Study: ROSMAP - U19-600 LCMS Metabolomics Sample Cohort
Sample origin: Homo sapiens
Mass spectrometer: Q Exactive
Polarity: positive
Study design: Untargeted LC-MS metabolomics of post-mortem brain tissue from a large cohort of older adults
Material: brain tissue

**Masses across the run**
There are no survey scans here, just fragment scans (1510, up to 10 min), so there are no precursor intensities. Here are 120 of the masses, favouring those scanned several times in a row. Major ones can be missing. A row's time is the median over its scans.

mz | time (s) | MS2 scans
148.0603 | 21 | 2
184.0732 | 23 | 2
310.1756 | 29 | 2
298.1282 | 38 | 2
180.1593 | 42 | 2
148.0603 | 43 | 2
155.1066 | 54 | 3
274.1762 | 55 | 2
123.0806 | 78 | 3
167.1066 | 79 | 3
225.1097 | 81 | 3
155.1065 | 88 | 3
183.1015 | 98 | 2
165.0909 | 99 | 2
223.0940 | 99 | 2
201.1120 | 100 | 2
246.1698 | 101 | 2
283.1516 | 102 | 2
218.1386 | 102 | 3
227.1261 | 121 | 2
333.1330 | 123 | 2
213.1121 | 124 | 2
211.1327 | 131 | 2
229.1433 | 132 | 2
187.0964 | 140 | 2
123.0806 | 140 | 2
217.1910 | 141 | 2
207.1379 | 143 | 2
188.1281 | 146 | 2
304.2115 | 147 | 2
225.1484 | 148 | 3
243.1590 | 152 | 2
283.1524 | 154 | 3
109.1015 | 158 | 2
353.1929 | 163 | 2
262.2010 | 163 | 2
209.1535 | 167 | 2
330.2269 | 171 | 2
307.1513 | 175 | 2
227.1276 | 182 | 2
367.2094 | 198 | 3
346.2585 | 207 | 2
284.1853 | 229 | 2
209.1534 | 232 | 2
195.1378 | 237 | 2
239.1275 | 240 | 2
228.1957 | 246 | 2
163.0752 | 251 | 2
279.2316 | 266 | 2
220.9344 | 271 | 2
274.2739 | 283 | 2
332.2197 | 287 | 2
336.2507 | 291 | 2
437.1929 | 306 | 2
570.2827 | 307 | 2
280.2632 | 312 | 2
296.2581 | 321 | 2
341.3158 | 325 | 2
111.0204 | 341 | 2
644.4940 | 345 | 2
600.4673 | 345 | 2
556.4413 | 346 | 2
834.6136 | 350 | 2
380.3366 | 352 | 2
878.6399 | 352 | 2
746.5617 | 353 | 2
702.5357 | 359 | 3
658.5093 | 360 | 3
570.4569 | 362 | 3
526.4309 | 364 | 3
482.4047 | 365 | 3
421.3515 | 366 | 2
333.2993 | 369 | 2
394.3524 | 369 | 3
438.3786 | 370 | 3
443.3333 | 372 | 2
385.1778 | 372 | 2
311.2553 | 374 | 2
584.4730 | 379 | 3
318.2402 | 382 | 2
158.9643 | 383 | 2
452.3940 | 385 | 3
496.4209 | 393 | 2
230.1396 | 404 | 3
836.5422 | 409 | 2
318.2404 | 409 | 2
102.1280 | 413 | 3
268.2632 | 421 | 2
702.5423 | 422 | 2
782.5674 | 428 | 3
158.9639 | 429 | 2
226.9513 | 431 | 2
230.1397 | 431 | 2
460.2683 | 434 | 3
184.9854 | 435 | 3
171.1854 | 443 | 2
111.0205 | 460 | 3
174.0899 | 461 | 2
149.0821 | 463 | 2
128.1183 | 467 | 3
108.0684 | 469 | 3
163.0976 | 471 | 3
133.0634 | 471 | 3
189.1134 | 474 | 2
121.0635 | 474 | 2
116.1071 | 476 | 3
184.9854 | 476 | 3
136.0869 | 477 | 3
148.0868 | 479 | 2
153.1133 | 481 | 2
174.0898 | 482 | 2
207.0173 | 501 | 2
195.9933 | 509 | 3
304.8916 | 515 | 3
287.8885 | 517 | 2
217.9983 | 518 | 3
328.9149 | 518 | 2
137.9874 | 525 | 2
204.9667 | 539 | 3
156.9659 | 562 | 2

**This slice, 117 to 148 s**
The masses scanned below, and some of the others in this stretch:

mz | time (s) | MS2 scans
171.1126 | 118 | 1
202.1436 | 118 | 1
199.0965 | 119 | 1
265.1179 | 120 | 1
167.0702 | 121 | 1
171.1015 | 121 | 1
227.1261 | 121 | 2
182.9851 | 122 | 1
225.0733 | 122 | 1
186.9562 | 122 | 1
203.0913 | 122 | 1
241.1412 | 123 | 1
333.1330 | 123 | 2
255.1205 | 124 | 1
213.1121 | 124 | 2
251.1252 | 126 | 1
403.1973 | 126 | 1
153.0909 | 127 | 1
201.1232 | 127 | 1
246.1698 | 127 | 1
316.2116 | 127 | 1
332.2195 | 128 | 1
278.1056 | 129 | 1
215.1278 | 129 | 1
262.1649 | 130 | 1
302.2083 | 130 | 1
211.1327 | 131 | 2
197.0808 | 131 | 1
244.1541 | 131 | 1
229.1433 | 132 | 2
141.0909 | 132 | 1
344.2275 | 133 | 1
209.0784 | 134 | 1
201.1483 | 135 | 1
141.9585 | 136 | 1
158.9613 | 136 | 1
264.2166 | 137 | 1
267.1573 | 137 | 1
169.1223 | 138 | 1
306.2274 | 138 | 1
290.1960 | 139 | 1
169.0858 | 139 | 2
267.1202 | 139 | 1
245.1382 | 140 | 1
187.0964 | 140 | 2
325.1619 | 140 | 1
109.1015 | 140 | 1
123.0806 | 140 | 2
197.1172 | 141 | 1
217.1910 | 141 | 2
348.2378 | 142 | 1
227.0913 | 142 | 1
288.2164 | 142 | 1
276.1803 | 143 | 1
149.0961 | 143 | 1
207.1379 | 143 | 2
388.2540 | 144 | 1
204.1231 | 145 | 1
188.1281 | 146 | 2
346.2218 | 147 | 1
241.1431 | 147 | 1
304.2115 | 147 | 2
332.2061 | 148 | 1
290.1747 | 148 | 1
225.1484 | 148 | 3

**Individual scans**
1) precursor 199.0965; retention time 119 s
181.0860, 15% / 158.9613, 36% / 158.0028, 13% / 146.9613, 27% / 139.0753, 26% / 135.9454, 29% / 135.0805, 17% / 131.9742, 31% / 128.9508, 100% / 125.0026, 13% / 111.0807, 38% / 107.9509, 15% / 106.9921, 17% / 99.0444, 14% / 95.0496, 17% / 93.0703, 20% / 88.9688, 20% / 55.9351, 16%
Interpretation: The ion is C10H15O4+. This scan alone may not settle the call. Much of the strong signal is not assigned to this ion.

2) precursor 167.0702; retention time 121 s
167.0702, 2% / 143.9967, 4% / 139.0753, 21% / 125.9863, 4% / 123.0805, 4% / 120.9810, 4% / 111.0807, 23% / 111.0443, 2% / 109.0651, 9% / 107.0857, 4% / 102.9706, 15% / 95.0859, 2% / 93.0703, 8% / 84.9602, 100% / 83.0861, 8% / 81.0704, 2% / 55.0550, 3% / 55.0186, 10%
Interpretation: The ion is C9H11O3+. Much of the strong signal is not assigned to this ion.

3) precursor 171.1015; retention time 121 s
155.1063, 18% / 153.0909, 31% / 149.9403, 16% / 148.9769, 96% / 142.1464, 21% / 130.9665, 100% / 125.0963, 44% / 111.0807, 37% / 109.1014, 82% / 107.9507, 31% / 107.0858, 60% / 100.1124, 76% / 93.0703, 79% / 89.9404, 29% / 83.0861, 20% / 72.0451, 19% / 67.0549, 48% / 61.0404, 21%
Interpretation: Likely formula C9H14O3 ([M+H]+, ion C9H15O3+). Estimated probability 0.94.
Peak assignments: 67.0549 C5H7+ | 83.0861 C6H11+ (loss of C3H4O3) | 93.0703 C7H9+ (loss of C2H6O3) | 107.0858 C8H11+ (loss of CH2O2 + H2O) | 109.1014 C8H13+ (loss of CH2O3) | 111.0807 C7H11O+ (loss of C2H4O2) | 125.0963 C8H13O+ (loss of CH2O2) | 153.0909 C9H13O2+ (loss of H2O)

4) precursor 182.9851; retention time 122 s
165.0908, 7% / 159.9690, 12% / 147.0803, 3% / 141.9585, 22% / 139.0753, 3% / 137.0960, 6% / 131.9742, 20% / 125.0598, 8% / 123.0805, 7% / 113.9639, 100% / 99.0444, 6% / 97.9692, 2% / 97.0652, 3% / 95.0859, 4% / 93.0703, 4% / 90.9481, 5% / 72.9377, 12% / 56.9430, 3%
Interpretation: Likely inorganic or metal-containing ion. Estimated probability 0.80.

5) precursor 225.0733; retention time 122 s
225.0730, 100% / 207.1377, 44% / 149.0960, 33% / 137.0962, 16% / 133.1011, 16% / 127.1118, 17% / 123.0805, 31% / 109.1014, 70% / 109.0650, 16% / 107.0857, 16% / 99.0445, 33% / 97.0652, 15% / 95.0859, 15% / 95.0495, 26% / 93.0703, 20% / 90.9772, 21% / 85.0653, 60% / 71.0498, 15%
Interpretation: Likely formula C9H14O5 ([M+Na]+, ion C9H14NaO5+). Estimated probability 0.76.
Peak assignments: 71.0498 C4H7O+ | 85.0653 C5H9O+ | 93.0703 C7H9+ | 95.0495 C6H7O+ | 95.0859 C7H11+ | 97.0652 C6H9O+ | 99.0445 C5H7O2+ | 107.0857 C8H11+ | 109.0650 C7H9O+ | 123.0805 C8H11O+ | 225.0730 precursor

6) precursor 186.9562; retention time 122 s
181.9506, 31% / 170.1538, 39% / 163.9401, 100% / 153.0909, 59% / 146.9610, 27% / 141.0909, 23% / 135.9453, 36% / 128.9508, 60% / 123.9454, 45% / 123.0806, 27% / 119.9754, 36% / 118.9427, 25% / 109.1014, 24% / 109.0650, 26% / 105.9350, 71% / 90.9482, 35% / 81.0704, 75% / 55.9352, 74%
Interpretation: Likely inorganic or metal-containing ion. Estimated probability 0.80.

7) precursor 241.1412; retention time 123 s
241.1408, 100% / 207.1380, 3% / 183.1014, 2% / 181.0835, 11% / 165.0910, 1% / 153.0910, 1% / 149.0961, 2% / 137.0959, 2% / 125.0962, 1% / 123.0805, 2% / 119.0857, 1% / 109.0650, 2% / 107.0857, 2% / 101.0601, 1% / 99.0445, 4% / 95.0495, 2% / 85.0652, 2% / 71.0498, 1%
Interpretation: Ion formula probably C11H22NaO4+. Estimated probability 0.59.
Peak assignments: 71.0498 C4H7O+ | 85.0652 C5H9O+ | 95.0495 C6H7O+ | 99.0445 C5H7O2+ | 101.0601 C5H9O2+ | 107.0857 C8H11+ | 109.0650 C7H9O+ | 119.0857 C9H11+ | 123.0805 C8H11O+ | 125.0962 C8H13O+ | 137.0959 C9H13O+ | 149.0961 C10H13O+ | 153.0910 C9H13O2+ | 181.0835 C8H14NaO3+ (loss of C3H8O) | 241.1408 precursor

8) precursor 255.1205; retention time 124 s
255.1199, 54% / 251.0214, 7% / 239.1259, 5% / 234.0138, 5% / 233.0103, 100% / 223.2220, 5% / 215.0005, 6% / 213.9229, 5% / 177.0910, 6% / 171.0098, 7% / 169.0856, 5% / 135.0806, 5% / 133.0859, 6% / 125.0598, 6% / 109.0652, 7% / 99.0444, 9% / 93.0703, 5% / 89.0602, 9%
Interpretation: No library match. No confident formula. Low-mass fragments fit 133.0859 C6H13O3+, 99.0444 C5H7O2+, 89.0602 C4H9O2+.

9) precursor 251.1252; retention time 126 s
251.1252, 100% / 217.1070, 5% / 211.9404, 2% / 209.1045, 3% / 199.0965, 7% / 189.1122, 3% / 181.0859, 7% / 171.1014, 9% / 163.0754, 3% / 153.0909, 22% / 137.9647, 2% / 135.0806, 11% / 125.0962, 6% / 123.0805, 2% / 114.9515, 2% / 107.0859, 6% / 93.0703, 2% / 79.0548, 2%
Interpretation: Ion formula probably C12H20NaO4+. This scan alone may not settle the call. Estimated probability 0.80.
Peak assignments: 79.0548 C6H7+ | 93.0703 C7H9+ | 107.0859 C8H11+ | 123.0805 C8H11O+ | 125.0962 C8H13O+ | 135.0806 C9H11O+ | 153.0909 C9H13O2+ (loss of C3H7NaO2) | 163.0754 C10H11O2+ | 171.1014 C9H15O3+ (loss of C3H5NaO) | 181.0859 C10H13O3+ | 189.1122 C9H17O4+ (loss of C3H3Na) | 199.0965 C10H15O4+ (loss of C2H5Na) | 251.1252 precursor

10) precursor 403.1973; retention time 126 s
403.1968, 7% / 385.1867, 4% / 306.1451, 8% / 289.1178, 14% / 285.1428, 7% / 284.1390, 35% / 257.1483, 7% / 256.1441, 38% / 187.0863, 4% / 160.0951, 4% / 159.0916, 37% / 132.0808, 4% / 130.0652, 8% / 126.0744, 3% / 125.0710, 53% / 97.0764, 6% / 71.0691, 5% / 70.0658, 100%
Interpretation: [M+H]+ of C20H26N4O5; probably CC(O)C(NC(=O)C(Cc1c[nH]c2ccccc12)NC(=O)C1CCCN1)C(=O)O or a near isomer. Estimated probability 0.75. Class: Carboxylic acids and derivatives.
Peak assignments: 70.0658 C4H8N+ | 97.0764 C5H9N2+ | 125.0710 C6H9N2O+ | 130.0652 C9H8N+ | 132.0808 C9H10N+ | 159.0916 C10H11N2+ | 256.1441 C15H18N3O+ | 284.1390 C16H18N3O2+ | 289.1178 C15H17N2O4+ | 306.1451 C15H20N3O4+ (loss of C5H7NO) | 403.1968 precursor

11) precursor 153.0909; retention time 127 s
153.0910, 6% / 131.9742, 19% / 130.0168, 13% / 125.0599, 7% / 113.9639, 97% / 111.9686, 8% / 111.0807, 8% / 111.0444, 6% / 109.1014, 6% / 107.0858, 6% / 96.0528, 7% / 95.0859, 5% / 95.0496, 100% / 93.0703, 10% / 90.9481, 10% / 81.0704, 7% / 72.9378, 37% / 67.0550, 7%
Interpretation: Likely formula C9H12O2 ([M+H]+, ion C9H13O2+). Much of the strong signal is not assigned to this ion.

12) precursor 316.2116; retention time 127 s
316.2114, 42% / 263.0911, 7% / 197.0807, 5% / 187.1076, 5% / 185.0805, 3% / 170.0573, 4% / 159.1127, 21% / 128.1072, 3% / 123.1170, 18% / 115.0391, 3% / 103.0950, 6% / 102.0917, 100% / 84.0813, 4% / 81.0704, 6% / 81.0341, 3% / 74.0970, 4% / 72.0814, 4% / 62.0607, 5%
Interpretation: Ion formula probably C16H30NO5+. This scan alone may not settle the call. Estimated probability 0.75.
Peak assignments: 62.0607 C2H8NO+ | 81.0704 C6H9+ | 102.0917 C5H12NO+ | 123.1170 C9H15+ | 316.2114 precursor

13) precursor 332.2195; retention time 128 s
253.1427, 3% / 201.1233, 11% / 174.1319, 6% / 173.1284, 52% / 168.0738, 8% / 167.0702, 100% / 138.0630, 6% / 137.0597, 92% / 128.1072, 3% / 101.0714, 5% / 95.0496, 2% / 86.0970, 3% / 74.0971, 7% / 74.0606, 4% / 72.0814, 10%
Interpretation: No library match. No confident formula. Low-mass fragments fit 173.1284 C8H17N2O2+, 101.0714 C4H9N2O+.

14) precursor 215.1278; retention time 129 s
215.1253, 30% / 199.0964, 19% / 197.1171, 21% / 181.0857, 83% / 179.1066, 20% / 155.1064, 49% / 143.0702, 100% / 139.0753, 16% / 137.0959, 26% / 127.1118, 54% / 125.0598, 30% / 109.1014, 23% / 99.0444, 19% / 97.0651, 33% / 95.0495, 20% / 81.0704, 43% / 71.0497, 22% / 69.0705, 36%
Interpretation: Likely formula C11H18O4 ([M+H]+, ion C11H19O4+). Estimated probability 0.80.
Peak assignments: 69.0705 C5H9+ | 71.0497 C4H7O+ | 81.0704 C6H9+ | 95.0495 C6H7O+ | 97.0651 C6H9O+ | 99.0444 C5H7O2+ | 109.1014 C8H13+ | 125.0598 C7H9O2+ (loss of C4H10O2) | 127.1118 C8H15O+ (loss of C3H4O3) | 137.0959 C9H13O+ (loss of C2H6O3) | 139.0753 C8H11O2+ (loss of C3H8O2) | 143.0702 C7H11O3+ (loss of C4H8O) | 155.1064 C9H15O2+ (loss of C2H4O2) | 179.1066 C11H15O2+ (loss of 2 H2O) | 181.0857 C10H13O3+ | 197.1171 C11H17O3+ (loss of H2O) | 199.0964 C10H15O4+ (loss of CH4)

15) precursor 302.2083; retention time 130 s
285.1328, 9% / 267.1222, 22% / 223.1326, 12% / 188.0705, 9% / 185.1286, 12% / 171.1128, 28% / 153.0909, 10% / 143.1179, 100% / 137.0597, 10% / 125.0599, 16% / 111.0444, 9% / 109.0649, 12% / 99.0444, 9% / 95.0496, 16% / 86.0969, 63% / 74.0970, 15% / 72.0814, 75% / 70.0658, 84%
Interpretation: Likely formula C14H27N3O4 ([M+H]+, ion C14H28N3O4+). This scan alone may not settle the call. Estimated probability 0.86.
Peak assignments: 70.0658 C4H8N+ | 72.0814 C4H10N+ | 74.0970 C4H12N+ | 86.0969 C5H12N+ | 95.0496 C6H7O+ | 99.0444 C5H7O2+ | 109.0649 C7H9O+ | 111.0444 C6H7O2+ | 125.0599 C7H9O2+ | 137.0597 C8H9O2+ | 143.1179 C7H15N2O+ | 153.0909 C9H13O2+ | 171.1128 C8H15N2O2+ | 185.1286 C9H17N2O2+ | 223.1326 C13H19O3+

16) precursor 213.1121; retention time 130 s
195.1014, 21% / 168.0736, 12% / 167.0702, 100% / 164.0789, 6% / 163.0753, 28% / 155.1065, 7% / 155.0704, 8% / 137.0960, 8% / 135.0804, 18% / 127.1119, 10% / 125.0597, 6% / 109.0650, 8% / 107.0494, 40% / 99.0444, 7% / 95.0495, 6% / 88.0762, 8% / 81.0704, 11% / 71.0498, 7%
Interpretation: [M+H]+ of C11H16O4; a weak lead is 4-(3-hydroxypropyl)-2,6-dimethoxyphenol, COc1cc(CCCO)cc(OC)c1O or something close to it. Estimated probability 0.52. Class: Phenols.
Possible structures for C11H16O4 [M+H]+ (probability): 4-(3-hydroxypropyl)-2,6-dimethoxyphenol, COc1cc(CCCO)cc(OC)c1O 38% | not listed 62%
Peak assignments: 71.0498 C4H7O+ | 81.0704 C6H9+ | 95.0495 C6H7O+ | 99.0444 C5H7O2+ | 107.0494 C7H7O+ | 109.0650 C7H9O+ | 125.0597 C7H9O2+ (loss of C4H8O2) | 127.1119 C8H15O+ (loss of C3H2O3) | 135.0804 C9H11O+ (loss of C2H6O3) | 137.0960 C9H13O+ (loss of C2H4O3) | 155.0704 C8H11O3+ (loss of C3H6O) | 155.1065 C9H15O2+ (loss of C2H2O2) | 163.0753 C10H11O2+ | 167.0702 C9H11O3+ (loss of C2H6O) | 195.1014 C11H15O3+ (loss of H2O)

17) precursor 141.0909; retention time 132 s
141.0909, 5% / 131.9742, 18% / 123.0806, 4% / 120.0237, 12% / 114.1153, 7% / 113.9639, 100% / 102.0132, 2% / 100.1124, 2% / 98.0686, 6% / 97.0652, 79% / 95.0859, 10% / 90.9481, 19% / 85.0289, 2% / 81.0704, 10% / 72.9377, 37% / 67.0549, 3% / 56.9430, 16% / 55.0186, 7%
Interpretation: The ion is C8H13O2+. Much of the strong signal is not assigned to this ion.

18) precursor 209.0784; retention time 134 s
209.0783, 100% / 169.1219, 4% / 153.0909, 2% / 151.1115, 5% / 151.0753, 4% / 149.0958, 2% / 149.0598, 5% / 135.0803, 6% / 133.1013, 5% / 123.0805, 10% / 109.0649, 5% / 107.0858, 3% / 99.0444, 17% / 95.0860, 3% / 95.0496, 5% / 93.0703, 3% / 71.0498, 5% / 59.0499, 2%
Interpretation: Likely formula C9H14O4 ([M+Na]+, ion C9H14NaO4+). This scan alone may not settle the call. Estimated probability 0.70.
Peak assignments: 59.0499 C3H7O+ | 71.0498 C4H7O+ | 93.0703 C7H9+ | 95.0496 C6H7O+ | 95.0860 C7H11+ | 99.0444 C5H7O2+ | 107.0858 C8H11+ | 109.0649 C7H9O+ | 123.0805 C8H11O+ (loss of CH3NaO3) | 135.0803 C9H11O+ | 149.0598 C9H9O2+ | 151.0753 C9H11O2+ | 209.0783 precursor

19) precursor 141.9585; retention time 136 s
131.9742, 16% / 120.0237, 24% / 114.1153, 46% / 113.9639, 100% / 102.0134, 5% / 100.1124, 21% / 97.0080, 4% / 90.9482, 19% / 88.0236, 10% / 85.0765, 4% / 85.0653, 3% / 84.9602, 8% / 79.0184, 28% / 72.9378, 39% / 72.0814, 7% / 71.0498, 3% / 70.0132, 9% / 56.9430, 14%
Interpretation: Likely iron adduct ion: FeC3H4NO2+. Estimated probability 0.97.

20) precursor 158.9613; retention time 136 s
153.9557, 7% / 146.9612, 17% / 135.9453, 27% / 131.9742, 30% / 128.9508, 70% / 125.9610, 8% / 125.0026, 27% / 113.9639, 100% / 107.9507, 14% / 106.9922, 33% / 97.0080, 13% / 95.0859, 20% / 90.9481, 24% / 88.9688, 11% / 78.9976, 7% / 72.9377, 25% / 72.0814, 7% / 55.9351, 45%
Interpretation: Likely inorganic or metal-containing ion. Estimated probability 0.80.

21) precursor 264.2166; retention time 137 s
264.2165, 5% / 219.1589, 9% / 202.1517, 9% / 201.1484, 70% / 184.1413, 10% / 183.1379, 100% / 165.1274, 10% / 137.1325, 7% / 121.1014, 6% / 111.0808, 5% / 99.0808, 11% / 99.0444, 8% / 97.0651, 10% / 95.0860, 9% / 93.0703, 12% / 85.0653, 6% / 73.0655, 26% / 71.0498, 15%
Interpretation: Likely formula C13H26O4 ([M+NH4]+, ion C13H30NO4+). Estimated probability 0.73.
Peak assignments: 71.0498 C4H7O+ | 73.0655 C4H9O+ | 85.0653 C5H9O+ | 93.0703 C7H9+ | 95.0860 C7H11+ | 97.0651 C6H9O+ | 99.0444 C5H7O2+ | 99.0808 C6H11O+ | 111.0808 C7H11O+ | 121.1014 C9H13+ | 137.1325 C10H17+ | 165.1274 C11H17O+ | 183.1379 C11H19O2+ | 201.1484 C11H21O3+ | 219.1589 C11H23O4+ (loss of C2H7N) | 264.2165 precursor

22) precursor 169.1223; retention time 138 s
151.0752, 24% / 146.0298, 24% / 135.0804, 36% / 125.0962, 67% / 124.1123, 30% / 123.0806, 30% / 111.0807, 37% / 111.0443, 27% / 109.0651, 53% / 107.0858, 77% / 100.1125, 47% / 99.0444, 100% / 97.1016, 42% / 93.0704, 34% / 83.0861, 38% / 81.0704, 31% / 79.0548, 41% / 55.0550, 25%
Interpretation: Likely formula C10H16O2 ([M+H]+, ion C10H17O2+). Estimated probability 0.86.
Peak assignments: 55.0550 C4H7+ | 79.0548 C6H7+ (loss of C4H10O2) | 81.0704 C6H9+ (loss of C4H8O2) | 83.0861 C6H11+ (loss of C4H6O2) | 93.0704 C7H9+ (loss of C3H8O2) | 97.1016 C7H13+ (loss of C3H4O2) | 99.0444 C5H7O2+ (loss of C5H10) | 107.0858 C8H11+ (loss of C2H6O2) | 109.0651 C7H9O+ (loss of C3H8O) | 111.0443 C6H7O2+ (loss of C4H10) | 111.0807 C7H11O+ (loss of C3H6O) | 123.0806 C8H11O+ (loss of C2H6O) | 125.0962 C8H13O+ (loss of C2H4O) | 135.0804 C9H11O+

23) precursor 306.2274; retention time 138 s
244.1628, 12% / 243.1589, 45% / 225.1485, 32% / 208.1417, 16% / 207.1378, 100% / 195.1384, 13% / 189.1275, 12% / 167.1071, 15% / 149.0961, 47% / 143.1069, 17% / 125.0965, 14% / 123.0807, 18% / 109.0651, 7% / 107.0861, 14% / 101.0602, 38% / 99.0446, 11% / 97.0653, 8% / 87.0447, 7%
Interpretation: Likely formula C15H28O5 ([M+NH4]+, ion C15H32NO5+). Estimated probability 0.76.
Peak assignments: 87.0447 C4H7O2+ | 97.0653 C6H9O+ | 99.0446 C5H7O2+ | 101.0602 C5H9O2+ | 107.0861 C8H11+ | 109.0651 C7H9O+ | 123.0807 C8H11O+ | 125.0965 C8H13O+ | 143.1069 C8H15O2+ | 149.0961 C10H13O+ | 167.1071 C10H15O2+ | 189.1275 C13H17O+ | 195.1384 C12H19O2+ | 207.1378 C13H19O2+ | 225.1485 C13H21O3+ | 243.1589 C13H23O4+

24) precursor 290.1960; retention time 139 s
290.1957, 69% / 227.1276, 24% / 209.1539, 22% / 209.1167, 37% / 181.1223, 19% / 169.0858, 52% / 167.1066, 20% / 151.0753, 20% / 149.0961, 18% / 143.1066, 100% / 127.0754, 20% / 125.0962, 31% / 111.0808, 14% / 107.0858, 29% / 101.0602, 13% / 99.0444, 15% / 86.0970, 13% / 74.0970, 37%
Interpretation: Ion formula probably C14H28NO5+. Estimated probability 0.63.
Peak assignments: 99.0444 C5H7O2+ | 101.0602 C5H9O2+ | 107.0858 C8H11+ | 111.0808 C7H11O+ | 125.0962 C8H13O+ | 127.0754 C7H11O2+ | 143.1066 C8H15O2+ | 149.0961 C10H13O+ | 151.0753 C9H11O2+ | 181.1223 C11H17O2+ | 209.1167 C12H17O3+ | 209.1539 C13H21O2+ | 227.1276 C12H19O4+ | 290.1957 precursor

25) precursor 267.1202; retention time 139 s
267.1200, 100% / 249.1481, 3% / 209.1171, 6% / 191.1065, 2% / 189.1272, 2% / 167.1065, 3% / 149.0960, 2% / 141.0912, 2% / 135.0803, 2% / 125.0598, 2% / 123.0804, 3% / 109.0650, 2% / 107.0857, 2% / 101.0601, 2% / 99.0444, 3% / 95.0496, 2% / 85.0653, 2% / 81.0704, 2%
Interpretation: Likely formula C12H20O5 ([M+Na]+, ion C12H20NaO5+). Estimated probability 0.86.
Peak assignments: 81.0704 C6H9+ | 85.0653 C5H9O+ | 95.0496 C6H7O+ | 99.0444 C5H7O2+ | 101.0601 C5H9O2+ | 107.0857 C8H11+ | 109.0650 C7H9O+ | 123.0804 C8H11O+ | 125.0598 C7H9O2+ | 135.0803 C9H11O+ | 141.0912 C8H13O2+ | 149.0960 C10H13O+ | 167.1065 C10H15O2+ | 191.1065 C12H15O2+ | 209.1171 C12H17O3+ | 267.1200 precursor

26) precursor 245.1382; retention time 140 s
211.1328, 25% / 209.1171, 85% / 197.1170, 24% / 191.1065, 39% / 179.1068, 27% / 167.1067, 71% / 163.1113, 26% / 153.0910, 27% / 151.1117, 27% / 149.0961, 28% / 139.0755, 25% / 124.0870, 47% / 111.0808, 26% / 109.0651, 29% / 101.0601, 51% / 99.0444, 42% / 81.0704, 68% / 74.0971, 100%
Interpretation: Appears at about the same time as scan 25, and together they fit one molecule, C12H20O5, as [M+Na]+ there and [M+H]+ here. Going by this scan only: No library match. No confident formula. Losses from the precursor: 2 H2O to 209.1171, 3 H2O to 191.1065. Low-mass fragments fit 151.1117 C10H15O+, 139.0755 C8H11O2+, 124.0870 C6H10N3+, 111.0808 C7H11O+, 109.0651 C7H9O+, 101.0601 C5H9O2+, 99.0444 C5H7O2+, 81.0704 C6H9+.

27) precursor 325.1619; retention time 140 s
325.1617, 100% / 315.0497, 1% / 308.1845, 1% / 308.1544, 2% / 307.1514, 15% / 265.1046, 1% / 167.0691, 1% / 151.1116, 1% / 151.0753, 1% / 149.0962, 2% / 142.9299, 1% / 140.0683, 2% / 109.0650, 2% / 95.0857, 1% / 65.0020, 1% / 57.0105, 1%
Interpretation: Ion formula probably C15H26NaO6+. Estimated probability 0.79.
Peak assignments: 65.0020 C4HO+ | 95.0857 C7H11+ | 109.0650 C7H9O+ | 149.0962 C10H13O+ | 151.0753 C9H11O2+ | 151.1116 C10H15O+ | 167.0691 C7H12NaO3+ | 265.1046 C12H18NaO5+ (loss of C3H8O) | 307.1514 C15H24NaO5+ (loss of H2O) | 325.1617 precursor

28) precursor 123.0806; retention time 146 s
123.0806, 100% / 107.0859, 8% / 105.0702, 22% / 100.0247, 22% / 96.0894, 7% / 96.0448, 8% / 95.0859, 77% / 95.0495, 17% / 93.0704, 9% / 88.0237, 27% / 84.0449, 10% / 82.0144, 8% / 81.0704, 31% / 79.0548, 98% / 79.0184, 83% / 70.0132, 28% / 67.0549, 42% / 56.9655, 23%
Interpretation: Likely formula C8H10O ([M+H]+, ion C8H11O+). Estimated probability 0.86.
Peak assignments: 67.0549 C5H7+ (loss of C3H4O) | 79.0184 C5H3O+ (loss of C3H8) | 79.0548 C6H7+ (loss of C2H4O) | 81.0704 C6H9+ (loss of C2H2O) | 93.0704 C7H9+ (loss of CH2O) | 95.0495 C6H7O+ (loss of C2H4) | 95.0859 C7H11+ (loss of CO) | 105.0702 C8H9+ (loss of H2O) | 123.0806 precursor

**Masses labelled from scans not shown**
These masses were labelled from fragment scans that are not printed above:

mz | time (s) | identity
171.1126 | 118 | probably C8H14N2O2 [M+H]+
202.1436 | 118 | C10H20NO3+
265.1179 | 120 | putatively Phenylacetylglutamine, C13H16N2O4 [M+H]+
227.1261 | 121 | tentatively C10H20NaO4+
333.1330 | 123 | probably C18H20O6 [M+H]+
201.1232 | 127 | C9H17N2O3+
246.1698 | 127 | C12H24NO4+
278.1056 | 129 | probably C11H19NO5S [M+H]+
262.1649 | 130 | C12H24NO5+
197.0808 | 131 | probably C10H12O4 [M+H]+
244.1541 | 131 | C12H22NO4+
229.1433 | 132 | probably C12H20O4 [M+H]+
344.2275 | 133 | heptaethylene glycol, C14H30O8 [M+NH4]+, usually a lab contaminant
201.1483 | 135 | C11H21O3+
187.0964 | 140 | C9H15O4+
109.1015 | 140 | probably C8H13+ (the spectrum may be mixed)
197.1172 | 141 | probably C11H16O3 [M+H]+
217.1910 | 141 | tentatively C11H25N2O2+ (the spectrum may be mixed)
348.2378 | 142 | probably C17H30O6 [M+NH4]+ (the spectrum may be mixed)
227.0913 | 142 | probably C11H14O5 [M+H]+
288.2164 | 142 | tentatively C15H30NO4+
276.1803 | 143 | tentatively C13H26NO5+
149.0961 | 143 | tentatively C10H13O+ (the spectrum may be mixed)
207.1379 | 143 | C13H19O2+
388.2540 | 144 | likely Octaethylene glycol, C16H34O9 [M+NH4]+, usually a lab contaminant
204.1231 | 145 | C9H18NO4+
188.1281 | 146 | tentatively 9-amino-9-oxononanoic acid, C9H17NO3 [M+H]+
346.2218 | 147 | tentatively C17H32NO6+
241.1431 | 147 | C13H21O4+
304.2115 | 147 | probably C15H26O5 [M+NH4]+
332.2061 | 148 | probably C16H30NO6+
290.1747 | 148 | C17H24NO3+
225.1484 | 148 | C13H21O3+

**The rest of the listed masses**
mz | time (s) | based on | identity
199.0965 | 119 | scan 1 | probably C10H15O4+ (the spectrum may be mixed)
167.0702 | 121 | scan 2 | probably C9H11O3+ (the spectrum may be mixed)
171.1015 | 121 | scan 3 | probably C9H14O3 [M+H]+
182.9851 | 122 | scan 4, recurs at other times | probably an inorganic or metal-containing ion (perhaps background, or a peak's tail)
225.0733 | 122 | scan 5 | probably C9H14O5 [M+Na]+
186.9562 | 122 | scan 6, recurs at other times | probably an inorganic or metal-containing ion (perhaps background, or a peak's tail)
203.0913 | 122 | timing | probably [M+H]+ of the molecule that gives 225.0733 (C9H14O5)
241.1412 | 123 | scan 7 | tentatively C11H22NaO4+
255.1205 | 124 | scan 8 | no label
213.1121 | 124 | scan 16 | tentatively 4-(3-hydroxypropyl)-2,6-dimethoxyphenol or an isomer, C11H16O4 [M+H]+
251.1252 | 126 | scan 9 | tentatively C12H20NaO4+
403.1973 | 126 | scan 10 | likely CC(O)C(NC(=O)C(Cc1c[nH]c2ccccc12)NC(=O)C1CCCN1)C(=O)O or an isomer, C20H26N4O5 [M+H]+
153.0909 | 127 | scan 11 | probably C9H12O2 [M+H]+ (the spectrum may be mixed)
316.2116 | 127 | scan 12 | tentatively C16H30NO5+
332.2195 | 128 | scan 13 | no label
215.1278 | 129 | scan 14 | probably C11H18O4 [M+H]+
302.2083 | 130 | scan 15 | probably C14H27N3O4 [M+H]+
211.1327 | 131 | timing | probably [M+H-H2O]+ of the molecule that gives 229.1433 (C12H20O4)
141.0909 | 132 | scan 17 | probably C8H13O2+ (the spectrum may be mixed)
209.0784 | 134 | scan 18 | probably C9H14O4 [M+Na]+
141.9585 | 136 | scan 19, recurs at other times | probably an iron adduct ion (perhaps background, or a peak's tail)
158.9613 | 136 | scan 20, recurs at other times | probably an inorganic or metal-containing ion (perhaps background, or a peak's tail)
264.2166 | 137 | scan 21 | probably C13H26O4 [M+NH4]+
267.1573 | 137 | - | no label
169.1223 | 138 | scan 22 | probably C10H16O2 [M+H]+
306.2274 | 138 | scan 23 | probably C15H28O5 [M+NH4]+
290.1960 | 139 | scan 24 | tentatively C14H28NO5+
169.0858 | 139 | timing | probably [M+H-H2O]+ of the molecule that gives 209.0784 (C9H14O4)
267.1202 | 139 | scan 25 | probably C12H20O5 [M+Na]+
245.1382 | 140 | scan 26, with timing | probably [M+H]+ of the molecule that gives 267.1202 (C12H20O5)
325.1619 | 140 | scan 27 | tentatively C15H26NaO6+
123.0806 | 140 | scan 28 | probably C8H10O [M+H]+

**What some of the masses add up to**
- At 122 s, 2 masses probably come from one molecule, C9H14O5: 225.0733 [M+Na]+ and 203.0913 [M+H]+.
- At 132 s, 2 masses probably come from one molecule, C12H20O4: 229.1433 [M+H]+ and 211.1327 [M+H-H2O]+.
- At 134 s, 2 masses probably come from one molecule, C9H14O4: 209.0784 [M+Na]+ and 169.0858 [M+H-H2O]+.
- At 139 s, 2 masses probably come from one molecule, C12H20O5: 267.1202 [M+Na]+ and 245.1382 [M+H]+.